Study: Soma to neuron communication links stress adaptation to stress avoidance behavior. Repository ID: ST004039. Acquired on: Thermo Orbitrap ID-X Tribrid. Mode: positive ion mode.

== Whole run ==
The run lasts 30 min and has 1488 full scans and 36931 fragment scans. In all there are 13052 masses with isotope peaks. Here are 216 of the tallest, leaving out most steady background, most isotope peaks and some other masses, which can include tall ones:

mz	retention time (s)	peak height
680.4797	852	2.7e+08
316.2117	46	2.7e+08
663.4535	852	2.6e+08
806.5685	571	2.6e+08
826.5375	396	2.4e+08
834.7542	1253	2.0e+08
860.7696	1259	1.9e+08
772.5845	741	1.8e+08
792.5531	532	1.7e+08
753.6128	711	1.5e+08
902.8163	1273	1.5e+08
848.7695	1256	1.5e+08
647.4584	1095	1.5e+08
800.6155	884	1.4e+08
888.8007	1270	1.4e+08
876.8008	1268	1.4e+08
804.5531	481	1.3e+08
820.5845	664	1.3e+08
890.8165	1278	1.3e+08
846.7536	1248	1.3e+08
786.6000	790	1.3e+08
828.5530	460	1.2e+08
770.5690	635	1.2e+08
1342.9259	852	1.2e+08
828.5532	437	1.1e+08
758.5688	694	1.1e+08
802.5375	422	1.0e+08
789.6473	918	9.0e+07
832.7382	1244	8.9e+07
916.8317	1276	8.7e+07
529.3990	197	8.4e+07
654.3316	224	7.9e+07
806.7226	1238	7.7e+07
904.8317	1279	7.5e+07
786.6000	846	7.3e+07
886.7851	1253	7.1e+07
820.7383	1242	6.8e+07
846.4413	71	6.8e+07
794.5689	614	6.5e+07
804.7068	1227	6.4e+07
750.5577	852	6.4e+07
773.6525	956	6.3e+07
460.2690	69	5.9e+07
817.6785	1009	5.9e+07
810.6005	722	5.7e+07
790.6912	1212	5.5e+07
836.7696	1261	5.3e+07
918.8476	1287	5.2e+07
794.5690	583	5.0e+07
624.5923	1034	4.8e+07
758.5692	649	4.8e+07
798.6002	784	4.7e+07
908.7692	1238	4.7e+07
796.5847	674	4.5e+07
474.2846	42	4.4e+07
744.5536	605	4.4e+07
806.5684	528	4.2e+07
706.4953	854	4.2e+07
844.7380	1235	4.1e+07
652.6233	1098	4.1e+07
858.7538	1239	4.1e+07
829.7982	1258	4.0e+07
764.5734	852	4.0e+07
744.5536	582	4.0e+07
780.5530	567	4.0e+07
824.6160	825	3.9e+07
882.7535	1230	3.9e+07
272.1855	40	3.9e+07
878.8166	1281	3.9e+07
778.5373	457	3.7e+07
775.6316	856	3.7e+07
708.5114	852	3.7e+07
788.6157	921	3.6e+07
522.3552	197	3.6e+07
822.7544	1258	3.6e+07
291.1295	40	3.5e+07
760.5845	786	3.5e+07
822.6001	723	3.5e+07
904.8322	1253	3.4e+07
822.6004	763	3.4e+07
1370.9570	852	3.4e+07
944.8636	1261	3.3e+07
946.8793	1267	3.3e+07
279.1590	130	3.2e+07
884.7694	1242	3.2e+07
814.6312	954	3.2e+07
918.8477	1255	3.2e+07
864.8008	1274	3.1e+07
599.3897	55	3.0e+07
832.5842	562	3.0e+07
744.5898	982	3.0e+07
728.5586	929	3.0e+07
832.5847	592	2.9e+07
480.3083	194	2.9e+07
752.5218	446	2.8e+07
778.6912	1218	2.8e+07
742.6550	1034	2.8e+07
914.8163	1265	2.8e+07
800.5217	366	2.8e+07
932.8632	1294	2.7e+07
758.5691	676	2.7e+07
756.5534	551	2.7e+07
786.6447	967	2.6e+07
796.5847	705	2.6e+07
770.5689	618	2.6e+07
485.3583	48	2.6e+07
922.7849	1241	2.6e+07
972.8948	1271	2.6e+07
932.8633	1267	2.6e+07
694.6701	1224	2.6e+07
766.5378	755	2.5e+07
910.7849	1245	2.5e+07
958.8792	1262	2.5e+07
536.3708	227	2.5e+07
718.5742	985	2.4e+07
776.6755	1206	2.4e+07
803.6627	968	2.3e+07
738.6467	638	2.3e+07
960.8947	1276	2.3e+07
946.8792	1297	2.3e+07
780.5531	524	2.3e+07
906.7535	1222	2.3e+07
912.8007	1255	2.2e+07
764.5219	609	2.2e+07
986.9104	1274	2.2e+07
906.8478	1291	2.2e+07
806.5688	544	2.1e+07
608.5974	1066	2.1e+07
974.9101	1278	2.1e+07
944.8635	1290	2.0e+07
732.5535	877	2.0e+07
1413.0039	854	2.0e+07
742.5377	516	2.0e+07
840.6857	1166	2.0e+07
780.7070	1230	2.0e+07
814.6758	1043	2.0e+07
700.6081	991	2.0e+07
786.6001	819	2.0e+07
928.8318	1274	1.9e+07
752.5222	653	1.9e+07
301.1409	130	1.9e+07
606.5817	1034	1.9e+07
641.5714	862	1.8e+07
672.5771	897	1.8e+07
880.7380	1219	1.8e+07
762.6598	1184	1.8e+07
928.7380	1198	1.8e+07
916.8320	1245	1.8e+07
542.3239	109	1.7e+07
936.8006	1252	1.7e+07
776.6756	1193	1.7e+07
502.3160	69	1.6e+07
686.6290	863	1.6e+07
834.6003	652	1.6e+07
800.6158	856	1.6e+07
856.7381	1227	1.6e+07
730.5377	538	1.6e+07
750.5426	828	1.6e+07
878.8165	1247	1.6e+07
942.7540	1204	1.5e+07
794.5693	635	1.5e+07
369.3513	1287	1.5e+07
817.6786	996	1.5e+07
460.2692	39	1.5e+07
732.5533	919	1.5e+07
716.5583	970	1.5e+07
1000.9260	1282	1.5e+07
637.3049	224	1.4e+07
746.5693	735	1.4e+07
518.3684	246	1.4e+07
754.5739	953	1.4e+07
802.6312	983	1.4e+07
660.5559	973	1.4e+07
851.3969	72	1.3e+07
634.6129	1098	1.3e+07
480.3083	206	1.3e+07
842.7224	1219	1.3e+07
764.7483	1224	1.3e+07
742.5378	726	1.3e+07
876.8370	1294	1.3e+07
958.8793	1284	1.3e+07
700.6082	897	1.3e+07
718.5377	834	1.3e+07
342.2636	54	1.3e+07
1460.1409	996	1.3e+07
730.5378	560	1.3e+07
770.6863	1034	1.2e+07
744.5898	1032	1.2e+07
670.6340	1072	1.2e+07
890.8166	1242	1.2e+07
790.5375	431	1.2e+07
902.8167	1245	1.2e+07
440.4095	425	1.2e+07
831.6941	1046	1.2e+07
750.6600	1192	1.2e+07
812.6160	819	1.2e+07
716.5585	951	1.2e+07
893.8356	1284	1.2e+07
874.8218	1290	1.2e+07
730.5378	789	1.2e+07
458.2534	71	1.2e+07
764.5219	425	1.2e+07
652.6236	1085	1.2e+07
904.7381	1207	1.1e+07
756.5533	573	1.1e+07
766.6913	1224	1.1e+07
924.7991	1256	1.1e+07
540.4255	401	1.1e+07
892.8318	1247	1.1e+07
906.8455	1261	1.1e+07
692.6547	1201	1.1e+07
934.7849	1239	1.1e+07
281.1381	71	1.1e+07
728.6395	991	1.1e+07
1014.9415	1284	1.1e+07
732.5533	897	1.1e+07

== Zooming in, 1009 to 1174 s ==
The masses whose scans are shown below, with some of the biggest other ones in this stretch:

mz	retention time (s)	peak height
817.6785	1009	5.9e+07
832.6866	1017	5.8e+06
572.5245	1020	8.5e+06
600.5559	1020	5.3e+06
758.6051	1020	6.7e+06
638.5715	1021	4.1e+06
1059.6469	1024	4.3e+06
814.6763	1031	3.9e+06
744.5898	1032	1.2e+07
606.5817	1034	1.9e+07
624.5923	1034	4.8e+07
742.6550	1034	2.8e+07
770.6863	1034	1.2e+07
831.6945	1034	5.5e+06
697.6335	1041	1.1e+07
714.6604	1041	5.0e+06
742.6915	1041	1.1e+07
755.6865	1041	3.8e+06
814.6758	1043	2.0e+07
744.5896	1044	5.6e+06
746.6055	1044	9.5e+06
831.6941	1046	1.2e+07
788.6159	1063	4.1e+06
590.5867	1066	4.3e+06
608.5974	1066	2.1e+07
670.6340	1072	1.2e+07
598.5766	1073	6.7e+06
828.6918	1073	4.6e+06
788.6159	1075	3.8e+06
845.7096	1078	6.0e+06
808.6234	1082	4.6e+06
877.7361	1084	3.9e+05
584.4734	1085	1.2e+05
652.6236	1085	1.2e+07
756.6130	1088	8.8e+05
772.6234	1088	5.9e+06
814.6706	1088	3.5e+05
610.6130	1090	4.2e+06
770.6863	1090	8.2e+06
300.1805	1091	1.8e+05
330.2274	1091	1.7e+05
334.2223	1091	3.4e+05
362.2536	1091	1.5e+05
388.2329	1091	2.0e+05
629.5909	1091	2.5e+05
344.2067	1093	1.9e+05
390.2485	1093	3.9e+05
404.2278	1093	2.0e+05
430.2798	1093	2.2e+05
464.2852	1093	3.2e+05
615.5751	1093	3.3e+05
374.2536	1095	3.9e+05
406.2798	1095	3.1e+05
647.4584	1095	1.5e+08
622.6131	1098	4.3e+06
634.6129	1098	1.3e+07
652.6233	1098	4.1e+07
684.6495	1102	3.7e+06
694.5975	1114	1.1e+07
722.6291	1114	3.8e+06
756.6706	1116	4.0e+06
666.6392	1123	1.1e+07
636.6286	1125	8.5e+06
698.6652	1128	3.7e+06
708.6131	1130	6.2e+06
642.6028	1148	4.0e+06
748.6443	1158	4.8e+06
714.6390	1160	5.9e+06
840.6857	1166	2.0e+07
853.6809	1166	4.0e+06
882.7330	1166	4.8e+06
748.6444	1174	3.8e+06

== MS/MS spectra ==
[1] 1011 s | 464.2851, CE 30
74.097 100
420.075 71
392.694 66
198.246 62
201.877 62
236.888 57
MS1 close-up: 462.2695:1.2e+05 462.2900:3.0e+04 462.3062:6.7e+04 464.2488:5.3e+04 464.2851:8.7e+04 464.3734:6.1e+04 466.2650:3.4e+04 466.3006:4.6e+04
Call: Ion formula probably C22H42NO9+. Another ion of the same compound would help confirm this. Much of the strong signal is not assigned to this ion. The spectrum may be mixed.

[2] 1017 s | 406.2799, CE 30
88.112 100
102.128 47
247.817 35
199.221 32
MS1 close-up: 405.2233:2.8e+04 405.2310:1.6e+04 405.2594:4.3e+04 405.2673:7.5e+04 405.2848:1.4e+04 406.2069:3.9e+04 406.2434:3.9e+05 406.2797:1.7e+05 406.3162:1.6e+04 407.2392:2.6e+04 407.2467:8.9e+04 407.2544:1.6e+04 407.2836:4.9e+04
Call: Ion formula probably C20H40NO7+. This scan alone may not settle the call. The spectrum may be mixed.
Peak formulas, by exact mass:
- 88.112 = C5H14N+
- 102.128 = C6H16N+

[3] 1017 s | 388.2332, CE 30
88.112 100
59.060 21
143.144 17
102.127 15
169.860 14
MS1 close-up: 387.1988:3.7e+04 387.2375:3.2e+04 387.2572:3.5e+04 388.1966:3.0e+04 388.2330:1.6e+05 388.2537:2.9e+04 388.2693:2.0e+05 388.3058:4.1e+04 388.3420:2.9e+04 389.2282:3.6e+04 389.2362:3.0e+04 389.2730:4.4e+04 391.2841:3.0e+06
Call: Ion formula probably C19H34NO7+. Another ion of the same compound would help confirm this. The spectrum may be mixed.
Peak formulas, by exact mass:
- 88.112 = C5H14N+
- 102.127 = C6H16N+

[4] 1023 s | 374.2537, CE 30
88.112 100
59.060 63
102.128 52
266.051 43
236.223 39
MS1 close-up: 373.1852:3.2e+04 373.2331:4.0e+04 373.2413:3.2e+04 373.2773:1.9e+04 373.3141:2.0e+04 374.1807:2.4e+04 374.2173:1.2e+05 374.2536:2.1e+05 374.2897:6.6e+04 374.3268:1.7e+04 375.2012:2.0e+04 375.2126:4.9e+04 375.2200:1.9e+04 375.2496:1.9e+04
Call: Ion formula probably C19H36NO6+. This scan alone may not settle the call. The spectrum may be mixed.
Peak formulas, by exact mass:
- 88.112 = C5H14N+
- 102.128 = C6H16N+

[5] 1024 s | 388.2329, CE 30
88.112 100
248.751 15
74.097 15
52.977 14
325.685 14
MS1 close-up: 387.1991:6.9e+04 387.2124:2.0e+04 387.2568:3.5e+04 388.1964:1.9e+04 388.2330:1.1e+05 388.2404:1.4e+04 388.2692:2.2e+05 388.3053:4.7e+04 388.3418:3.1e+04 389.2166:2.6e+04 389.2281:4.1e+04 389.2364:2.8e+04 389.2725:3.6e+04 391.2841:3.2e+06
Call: Ion formula probably C19H34NO7+. Another ion of the same compound would help confirm this. The spectrum may be mixed.
Peak formulas, by exact mass:
- 74.097 = C4H12N+
- 88.112 = C5H14N+

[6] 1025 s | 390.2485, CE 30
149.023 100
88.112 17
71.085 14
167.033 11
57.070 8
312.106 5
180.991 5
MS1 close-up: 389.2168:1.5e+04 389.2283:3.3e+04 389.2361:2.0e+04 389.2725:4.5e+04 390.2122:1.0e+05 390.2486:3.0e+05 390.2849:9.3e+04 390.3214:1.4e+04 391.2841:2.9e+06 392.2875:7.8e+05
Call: Fragments with one fitting formula: 167.033 C8H7O4+, 88.112 C5H14N+, 71.085 C5H11+, 57.070 C4H9+. No formula scored well. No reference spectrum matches.

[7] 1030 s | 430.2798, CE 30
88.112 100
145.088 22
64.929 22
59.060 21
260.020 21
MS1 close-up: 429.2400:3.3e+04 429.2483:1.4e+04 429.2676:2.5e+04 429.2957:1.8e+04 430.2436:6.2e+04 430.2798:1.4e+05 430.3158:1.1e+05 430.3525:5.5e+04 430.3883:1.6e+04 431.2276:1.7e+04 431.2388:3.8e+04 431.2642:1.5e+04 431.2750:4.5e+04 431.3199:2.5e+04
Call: Fragments with one fitting formula: 88.112 C5H14N+, 59.060 C2H7N2+. No formula scored well. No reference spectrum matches. The spectrum may be mixed.

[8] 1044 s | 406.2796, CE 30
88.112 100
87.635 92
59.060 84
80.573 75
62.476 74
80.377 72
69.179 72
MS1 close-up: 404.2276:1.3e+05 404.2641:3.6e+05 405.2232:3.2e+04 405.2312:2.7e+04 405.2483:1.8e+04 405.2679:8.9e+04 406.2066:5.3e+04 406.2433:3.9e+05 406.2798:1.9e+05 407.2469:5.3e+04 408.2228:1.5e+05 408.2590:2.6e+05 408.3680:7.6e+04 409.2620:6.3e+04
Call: Ion formula probably C20H40NO7+. This scan alone may not settle the call. Much of the strong signal is not assigned to this ion. The spectrum may be mixed.

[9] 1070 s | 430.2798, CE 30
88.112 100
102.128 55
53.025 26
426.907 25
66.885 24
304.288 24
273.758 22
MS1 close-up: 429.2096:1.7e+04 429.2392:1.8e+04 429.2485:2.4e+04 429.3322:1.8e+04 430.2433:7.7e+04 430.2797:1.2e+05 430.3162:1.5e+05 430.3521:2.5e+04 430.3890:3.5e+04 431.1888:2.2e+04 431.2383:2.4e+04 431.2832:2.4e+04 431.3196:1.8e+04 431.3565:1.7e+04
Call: Fragments with one fitting formula: 102.128 C6H16N+, 88.112 C5H14N+. No formula scored well. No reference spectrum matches. The spectrum may be mixed.

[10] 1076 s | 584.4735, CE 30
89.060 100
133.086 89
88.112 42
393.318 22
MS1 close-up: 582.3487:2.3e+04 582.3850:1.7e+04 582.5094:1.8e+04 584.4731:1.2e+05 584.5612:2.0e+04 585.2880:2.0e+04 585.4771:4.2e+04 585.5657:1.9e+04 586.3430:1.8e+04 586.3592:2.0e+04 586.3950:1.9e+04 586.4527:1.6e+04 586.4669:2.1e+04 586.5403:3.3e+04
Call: Ion formula probably C30H66NO9+.
Peak formulas, by exact mass:
- 89.060 = C4H9O2+
- 133.086 = C6H13O3+

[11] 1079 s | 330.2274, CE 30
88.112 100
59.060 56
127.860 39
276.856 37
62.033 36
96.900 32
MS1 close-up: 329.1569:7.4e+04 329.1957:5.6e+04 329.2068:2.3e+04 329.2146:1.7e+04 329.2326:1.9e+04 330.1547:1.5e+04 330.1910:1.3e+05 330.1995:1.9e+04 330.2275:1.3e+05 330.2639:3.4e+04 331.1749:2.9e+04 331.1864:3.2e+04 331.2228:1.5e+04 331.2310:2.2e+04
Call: Ion formula probably C17H32NO5+. Much of the strong signal is not assigned to this ion. The spectrum may be mixed.

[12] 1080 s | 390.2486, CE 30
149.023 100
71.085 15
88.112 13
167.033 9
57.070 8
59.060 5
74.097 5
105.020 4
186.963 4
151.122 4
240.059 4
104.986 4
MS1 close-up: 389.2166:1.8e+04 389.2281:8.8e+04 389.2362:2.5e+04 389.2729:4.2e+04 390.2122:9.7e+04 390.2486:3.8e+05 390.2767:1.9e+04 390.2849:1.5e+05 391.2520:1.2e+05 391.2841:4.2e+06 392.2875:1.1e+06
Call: Fragments with one fitting formula: 88.112 C5H14N+, 71.085 C5H11+, 57.070 C4H9+. No formula scored well. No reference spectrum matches.

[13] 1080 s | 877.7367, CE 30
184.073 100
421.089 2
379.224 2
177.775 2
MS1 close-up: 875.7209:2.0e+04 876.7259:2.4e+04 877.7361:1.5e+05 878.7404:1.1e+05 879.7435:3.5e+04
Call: Probably PC 41:0, C49H98NO8P, as [M+NH4]+.
Peak formulas, by exact mass:
- 184.073 = C5H15NO4P+

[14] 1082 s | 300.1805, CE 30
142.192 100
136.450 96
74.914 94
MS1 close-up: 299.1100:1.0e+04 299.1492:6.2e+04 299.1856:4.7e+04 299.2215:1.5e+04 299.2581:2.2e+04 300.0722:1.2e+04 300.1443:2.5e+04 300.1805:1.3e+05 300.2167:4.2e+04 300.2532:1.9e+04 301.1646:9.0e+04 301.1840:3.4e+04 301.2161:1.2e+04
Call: Ion formula probably C15H26NO5+. This scan alone may not settle the call. Much of the strong signal is not assigned to this ion.

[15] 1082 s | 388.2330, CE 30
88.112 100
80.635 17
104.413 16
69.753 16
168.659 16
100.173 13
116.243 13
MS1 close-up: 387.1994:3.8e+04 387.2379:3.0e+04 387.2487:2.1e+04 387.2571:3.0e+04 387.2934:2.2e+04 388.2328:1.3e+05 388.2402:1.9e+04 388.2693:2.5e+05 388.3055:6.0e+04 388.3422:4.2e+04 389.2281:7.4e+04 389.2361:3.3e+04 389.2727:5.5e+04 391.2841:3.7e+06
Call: Ion formula probably C19H34NO7+. Another ion of the same compound would help confirm this. The spectrum may be mixed.
Peak formulas, by exact mass:
- 88.112 = C5H14N+

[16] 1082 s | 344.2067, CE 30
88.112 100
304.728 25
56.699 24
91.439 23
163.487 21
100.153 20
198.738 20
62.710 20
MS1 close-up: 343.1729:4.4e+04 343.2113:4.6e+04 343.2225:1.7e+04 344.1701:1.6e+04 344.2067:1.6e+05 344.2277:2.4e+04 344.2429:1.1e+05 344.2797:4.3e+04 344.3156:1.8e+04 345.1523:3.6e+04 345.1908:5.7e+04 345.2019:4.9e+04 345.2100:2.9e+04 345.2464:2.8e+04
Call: Ion formula probably C17H30NO6+. Another ion of the same compound would help confirm this. Much of the strong signal is not assigned to this ion. The spectrum may be mixed.

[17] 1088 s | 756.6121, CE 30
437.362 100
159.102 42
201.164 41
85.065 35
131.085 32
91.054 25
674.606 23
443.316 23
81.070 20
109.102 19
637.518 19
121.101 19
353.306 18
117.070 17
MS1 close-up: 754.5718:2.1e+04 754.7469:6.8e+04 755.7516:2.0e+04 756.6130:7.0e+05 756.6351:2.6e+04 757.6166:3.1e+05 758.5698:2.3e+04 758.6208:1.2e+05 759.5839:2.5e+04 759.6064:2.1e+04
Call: Composition C47H82NO6+; not identified further. Likely class: Glycerolipids.
Peak formulas, by exact mass:
- 81.070 = C6H9+
- 85.065 = C5H9O+
- 91.054 = C7H7+
- 109.102 = C8H13+
- 117.070 = C9H9+
- 121.101 = C9H13+
- 131.085 = C10H11+
- 159.102 = C8H15O3+
- 201.164 = C15H21+
- 437.362 = C27H49O4+
- 637.518 = C42H69O4+ (loss of C5H13NO2)
- 674.606 = C43H80NO4+ (loss of C4H2O2)

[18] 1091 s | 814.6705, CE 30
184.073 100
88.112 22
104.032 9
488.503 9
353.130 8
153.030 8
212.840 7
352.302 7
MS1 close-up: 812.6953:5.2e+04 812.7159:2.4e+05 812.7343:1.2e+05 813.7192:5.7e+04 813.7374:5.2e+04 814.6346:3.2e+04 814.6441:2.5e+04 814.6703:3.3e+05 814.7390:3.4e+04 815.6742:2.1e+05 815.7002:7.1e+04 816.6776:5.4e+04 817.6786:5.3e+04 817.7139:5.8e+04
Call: Precursor ion composition C47H93NO7P+; no structure assigned.
Peak formulas, by exact mass:
- 88.112 = C5H14N+
- 184.073 = C5H15NO4P+

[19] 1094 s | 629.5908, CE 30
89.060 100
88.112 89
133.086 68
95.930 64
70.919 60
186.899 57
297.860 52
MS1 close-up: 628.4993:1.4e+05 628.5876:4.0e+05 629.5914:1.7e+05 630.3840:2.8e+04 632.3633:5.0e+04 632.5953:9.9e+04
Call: Ion formula probably C38H78NO5+. The selected precursor is its M+1 isotope peak.

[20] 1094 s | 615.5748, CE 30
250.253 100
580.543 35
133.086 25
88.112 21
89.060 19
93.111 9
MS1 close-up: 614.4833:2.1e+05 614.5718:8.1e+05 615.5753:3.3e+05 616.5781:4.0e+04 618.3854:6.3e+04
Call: Composition C37H76NO5+; not identified further. Likely class: Glycerolipids. The selected precursor is its M+1 isotope peak.

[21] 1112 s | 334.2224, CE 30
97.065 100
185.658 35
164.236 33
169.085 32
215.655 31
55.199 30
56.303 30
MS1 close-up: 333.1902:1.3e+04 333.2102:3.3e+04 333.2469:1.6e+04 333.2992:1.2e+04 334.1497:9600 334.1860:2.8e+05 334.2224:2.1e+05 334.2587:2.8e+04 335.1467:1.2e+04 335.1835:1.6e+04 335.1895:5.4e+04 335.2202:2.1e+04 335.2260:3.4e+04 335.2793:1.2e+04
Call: Composition C16H32NO6+; not identified further. This scan alone may not settle the call. The spectrum may be mixed.

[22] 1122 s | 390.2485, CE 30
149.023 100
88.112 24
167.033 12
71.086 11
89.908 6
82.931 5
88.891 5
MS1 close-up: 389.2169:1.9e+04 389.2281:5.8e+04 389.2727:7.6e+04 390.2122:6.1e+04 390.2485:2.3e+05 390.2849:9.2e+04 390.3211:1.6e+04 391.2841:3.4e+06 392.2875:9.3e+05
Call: Ion formula probably C19H36NO7+. Another ion of the same compound would help confirm this.
Peak formulas, by exact mass:
- 71.086 = C5H11+
- 88.112 = C5H14N+
- 149.023 = C8H5O3+
- 167.033 = C8H7O4+

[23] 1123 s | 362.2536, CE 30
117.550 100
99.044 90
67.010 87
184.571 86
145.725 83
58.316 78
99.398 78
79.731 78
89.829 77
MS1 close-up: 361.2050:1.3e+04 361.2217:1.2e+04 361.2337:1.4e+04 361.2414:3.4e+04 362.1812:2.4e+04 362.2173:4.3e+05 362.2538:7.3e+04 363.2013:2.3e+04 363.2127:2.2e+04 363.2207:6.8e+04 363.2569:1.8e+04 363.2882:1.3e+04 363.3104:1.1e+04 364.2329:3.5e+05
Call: Ion formula probably C18H36NO6+. This scan alone may not settle the call. Much of the strong signal is not assigned to this ion. The spectrum may be mixed.

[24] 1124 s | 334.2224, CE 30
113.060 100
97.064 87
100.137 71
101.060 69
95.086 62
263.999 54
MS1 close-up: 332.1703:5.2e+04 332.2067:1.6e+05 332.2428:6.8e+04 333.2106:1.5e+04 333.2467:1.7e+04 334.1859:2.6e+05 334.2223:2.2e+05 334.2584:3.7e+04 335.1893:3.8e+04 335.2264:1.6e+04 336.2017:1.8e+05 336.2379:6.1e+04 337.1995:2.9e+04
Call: Composition C16H32NO6+; not identified further. This scan alone may not settle the call. The spectrum may be mixed.
Peak formulas, by exact mass:
- 95.086 = C7H11+
- 97.064 = C6H9O+
- 101.060 = C5H9O2+
- 113.060 = C6H9O2+

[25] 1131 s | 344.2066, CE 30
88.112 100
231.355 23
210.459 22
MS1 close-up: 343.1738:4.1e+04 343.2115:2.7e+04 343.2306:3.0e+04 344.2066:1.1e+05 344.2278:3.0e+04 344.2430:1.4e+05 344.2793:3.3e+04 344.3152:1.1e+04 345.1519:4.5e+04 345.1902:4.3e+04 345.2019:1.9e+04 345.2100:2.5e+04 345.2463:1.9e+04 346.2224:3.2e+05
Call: Ion formula probably C17H30NO6+. Another ion of the same compound would help confirm this. The spectrum may be mixed.
Peak formulas, by exact mass:
- 88.112 = C5H14N+

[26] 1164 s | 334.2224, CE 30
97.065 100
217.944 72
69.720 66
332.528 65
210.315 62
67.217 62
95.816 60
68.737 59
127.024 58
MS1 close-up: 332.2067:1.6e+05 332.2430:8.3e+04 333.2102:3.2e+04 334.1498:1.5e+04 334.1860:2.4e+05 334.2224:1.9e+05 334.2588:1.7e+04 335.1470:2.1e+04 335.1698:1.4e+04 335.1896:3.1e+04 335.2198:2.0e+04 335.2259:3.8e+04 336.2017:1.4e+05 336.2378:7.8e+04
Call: Composition C16H32NO6+; not identified further. This scan alone may not settle the call. Much of the strong signal is not assigned to this ion. The spectrum may be mixed.

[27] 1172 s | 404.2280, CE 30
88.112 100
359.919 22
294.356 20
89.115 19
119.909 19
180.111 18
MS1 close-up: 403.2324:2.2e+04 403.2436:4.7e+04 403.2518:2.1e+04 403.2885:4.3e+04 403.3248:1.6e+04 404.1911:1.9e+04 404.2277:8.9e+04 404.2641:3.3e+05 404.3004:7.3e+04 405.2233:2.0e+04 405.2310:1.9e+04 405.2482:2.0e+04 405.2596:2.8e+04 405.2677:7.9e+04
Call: Fragments with one fitting formula: 88.112 C5H14N+. No formula scored well. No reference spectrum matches. The spectrum may be mixed.

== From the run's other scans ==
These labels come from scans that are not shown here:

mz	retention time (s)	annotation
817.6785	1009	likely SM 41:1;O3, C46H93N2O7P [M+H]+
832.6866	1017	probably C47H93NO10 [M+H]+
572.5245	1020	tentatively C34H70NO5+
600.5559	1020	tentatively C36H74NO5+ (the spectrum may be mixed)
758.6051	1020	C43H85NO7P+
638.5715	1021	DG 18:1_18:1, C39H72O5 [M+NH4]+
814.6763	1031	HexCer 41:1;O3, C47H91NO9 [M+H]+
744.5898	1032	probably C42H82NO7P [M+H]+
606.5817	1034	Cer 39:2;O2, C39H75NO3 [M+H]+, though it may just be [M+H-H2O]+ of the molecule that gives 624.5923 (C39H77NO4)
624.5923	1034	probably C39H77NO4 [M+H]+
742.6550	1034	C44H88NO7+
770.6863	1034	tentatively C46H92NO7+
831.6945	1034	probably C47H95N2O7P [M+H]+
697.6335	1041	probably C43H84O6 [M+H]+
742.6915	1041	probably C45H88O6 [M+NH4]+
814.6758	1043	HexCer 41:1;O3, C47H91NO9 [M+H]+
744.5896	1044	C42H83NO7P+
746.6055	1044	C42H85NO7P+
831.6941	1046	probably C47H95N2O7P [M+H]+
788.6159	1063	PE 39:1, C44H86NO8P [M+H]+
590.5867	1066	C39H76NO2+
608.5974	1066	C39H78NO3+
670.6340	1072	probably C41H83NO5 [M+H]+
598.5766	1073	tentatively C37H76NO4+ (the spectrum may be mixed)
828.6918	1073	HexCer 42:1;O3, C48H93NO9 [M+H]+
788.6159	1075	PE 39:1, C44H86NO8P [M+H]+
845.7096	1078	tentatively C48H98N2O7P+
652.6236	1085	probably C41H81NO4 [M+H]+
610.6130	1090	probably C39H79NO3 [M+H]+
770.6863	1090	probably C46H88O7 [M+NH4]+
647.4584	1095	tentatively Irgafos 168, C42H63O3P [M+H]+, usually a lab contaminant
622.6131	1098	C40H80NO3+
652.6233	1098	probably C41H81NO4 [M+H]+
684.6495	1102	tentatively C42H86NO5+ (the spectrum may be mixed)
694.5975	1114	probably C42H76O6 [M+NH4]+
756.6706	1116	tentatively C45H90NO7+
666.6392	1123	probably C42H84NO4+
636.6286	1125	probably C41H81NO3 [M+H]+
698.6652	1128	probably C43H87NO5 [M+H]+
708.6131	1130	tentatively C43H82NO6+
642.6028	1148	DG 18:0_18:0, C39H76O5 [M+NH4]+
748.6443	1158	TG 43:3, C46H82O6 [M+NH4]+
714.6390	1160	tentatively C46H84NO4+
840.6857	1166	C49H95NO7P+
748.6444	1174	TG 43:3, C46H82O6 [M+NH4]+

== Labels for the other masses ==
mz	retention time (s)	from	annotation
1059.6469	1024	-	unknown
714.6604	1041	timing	probably [M+NH4]+ of the molecule that gives 697.6335 (C43H84O6)
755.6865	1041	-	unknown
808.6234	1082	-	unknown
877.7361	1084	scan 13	likely PC 41:0, C49H98NO8P [M+NH4]+
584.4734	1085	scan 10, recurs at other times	tentatively C30H66NO9+ (perhaps background, or a peak's tail)
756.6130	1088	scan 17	C47H82NO6+
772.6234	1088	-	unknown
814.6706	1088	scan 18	C47H93NO7P+
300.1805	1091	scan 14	tentatively C15H26NO5+ (the spectrum may be mixed)
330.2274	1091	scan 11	tentatively C17H32NO5+ (the spectrum may be mixed)
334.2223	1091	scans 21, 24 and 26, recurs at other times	probably C16H32NO6+ (the spectrum may be mixed) (perhaps background, or a peak's tail)
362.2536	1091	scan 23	tentatively C18H36NO6+ (the spectrum may be mixed)
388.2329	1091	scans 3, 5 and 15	tentatively C19H34NO7+ (the spectrum may be mixed)
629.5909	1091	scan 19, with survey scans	probably an isotope peak of 628.5875
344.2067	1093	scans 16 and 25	tentatively C17H30NO6+ (the spectrum may be mixed)
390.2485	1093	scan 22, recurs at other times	tentatively C19H36NO7+ (perhaps background, or a peak's tail)
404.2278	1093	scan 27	unknown
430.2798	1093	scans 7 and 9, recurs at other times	unknown (perhaps background, or a peak's tail)
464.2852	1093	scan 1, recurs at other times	tentatively C22H42NO9+ (the spectrum may be mixed) (perhaps background, or a peak's tail)
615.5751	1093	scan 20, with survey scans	probably an isotope peak of 614.5718
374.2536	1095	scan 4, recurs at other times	tentatively C19H36NO6+ (the spectrum may be mixed) (perhaps background, or a peak's tail)
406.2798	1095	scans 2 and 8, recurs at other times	tentatively C20H40NO7+ (the spectrum may be mixed) (perhaps background, or a peak's tail)
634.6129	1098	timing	probably [M+H-H2O]+ of the molecule that gives 652.6233 (C41H81NO4)
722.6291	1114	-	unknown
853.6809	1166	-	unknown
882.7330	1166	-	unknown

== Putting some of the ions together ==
- At 1041 s, 2 masses probably come from one molecule, C43H84O6: 697.6335 [M+H]+ and 714.6604 [M+NH4]+.
- At 1098 s, 2 masses probably come from one molecule, C41H81NO4: 652.6233 [M+H]+ and 634.6129 [M+H-H2O]+.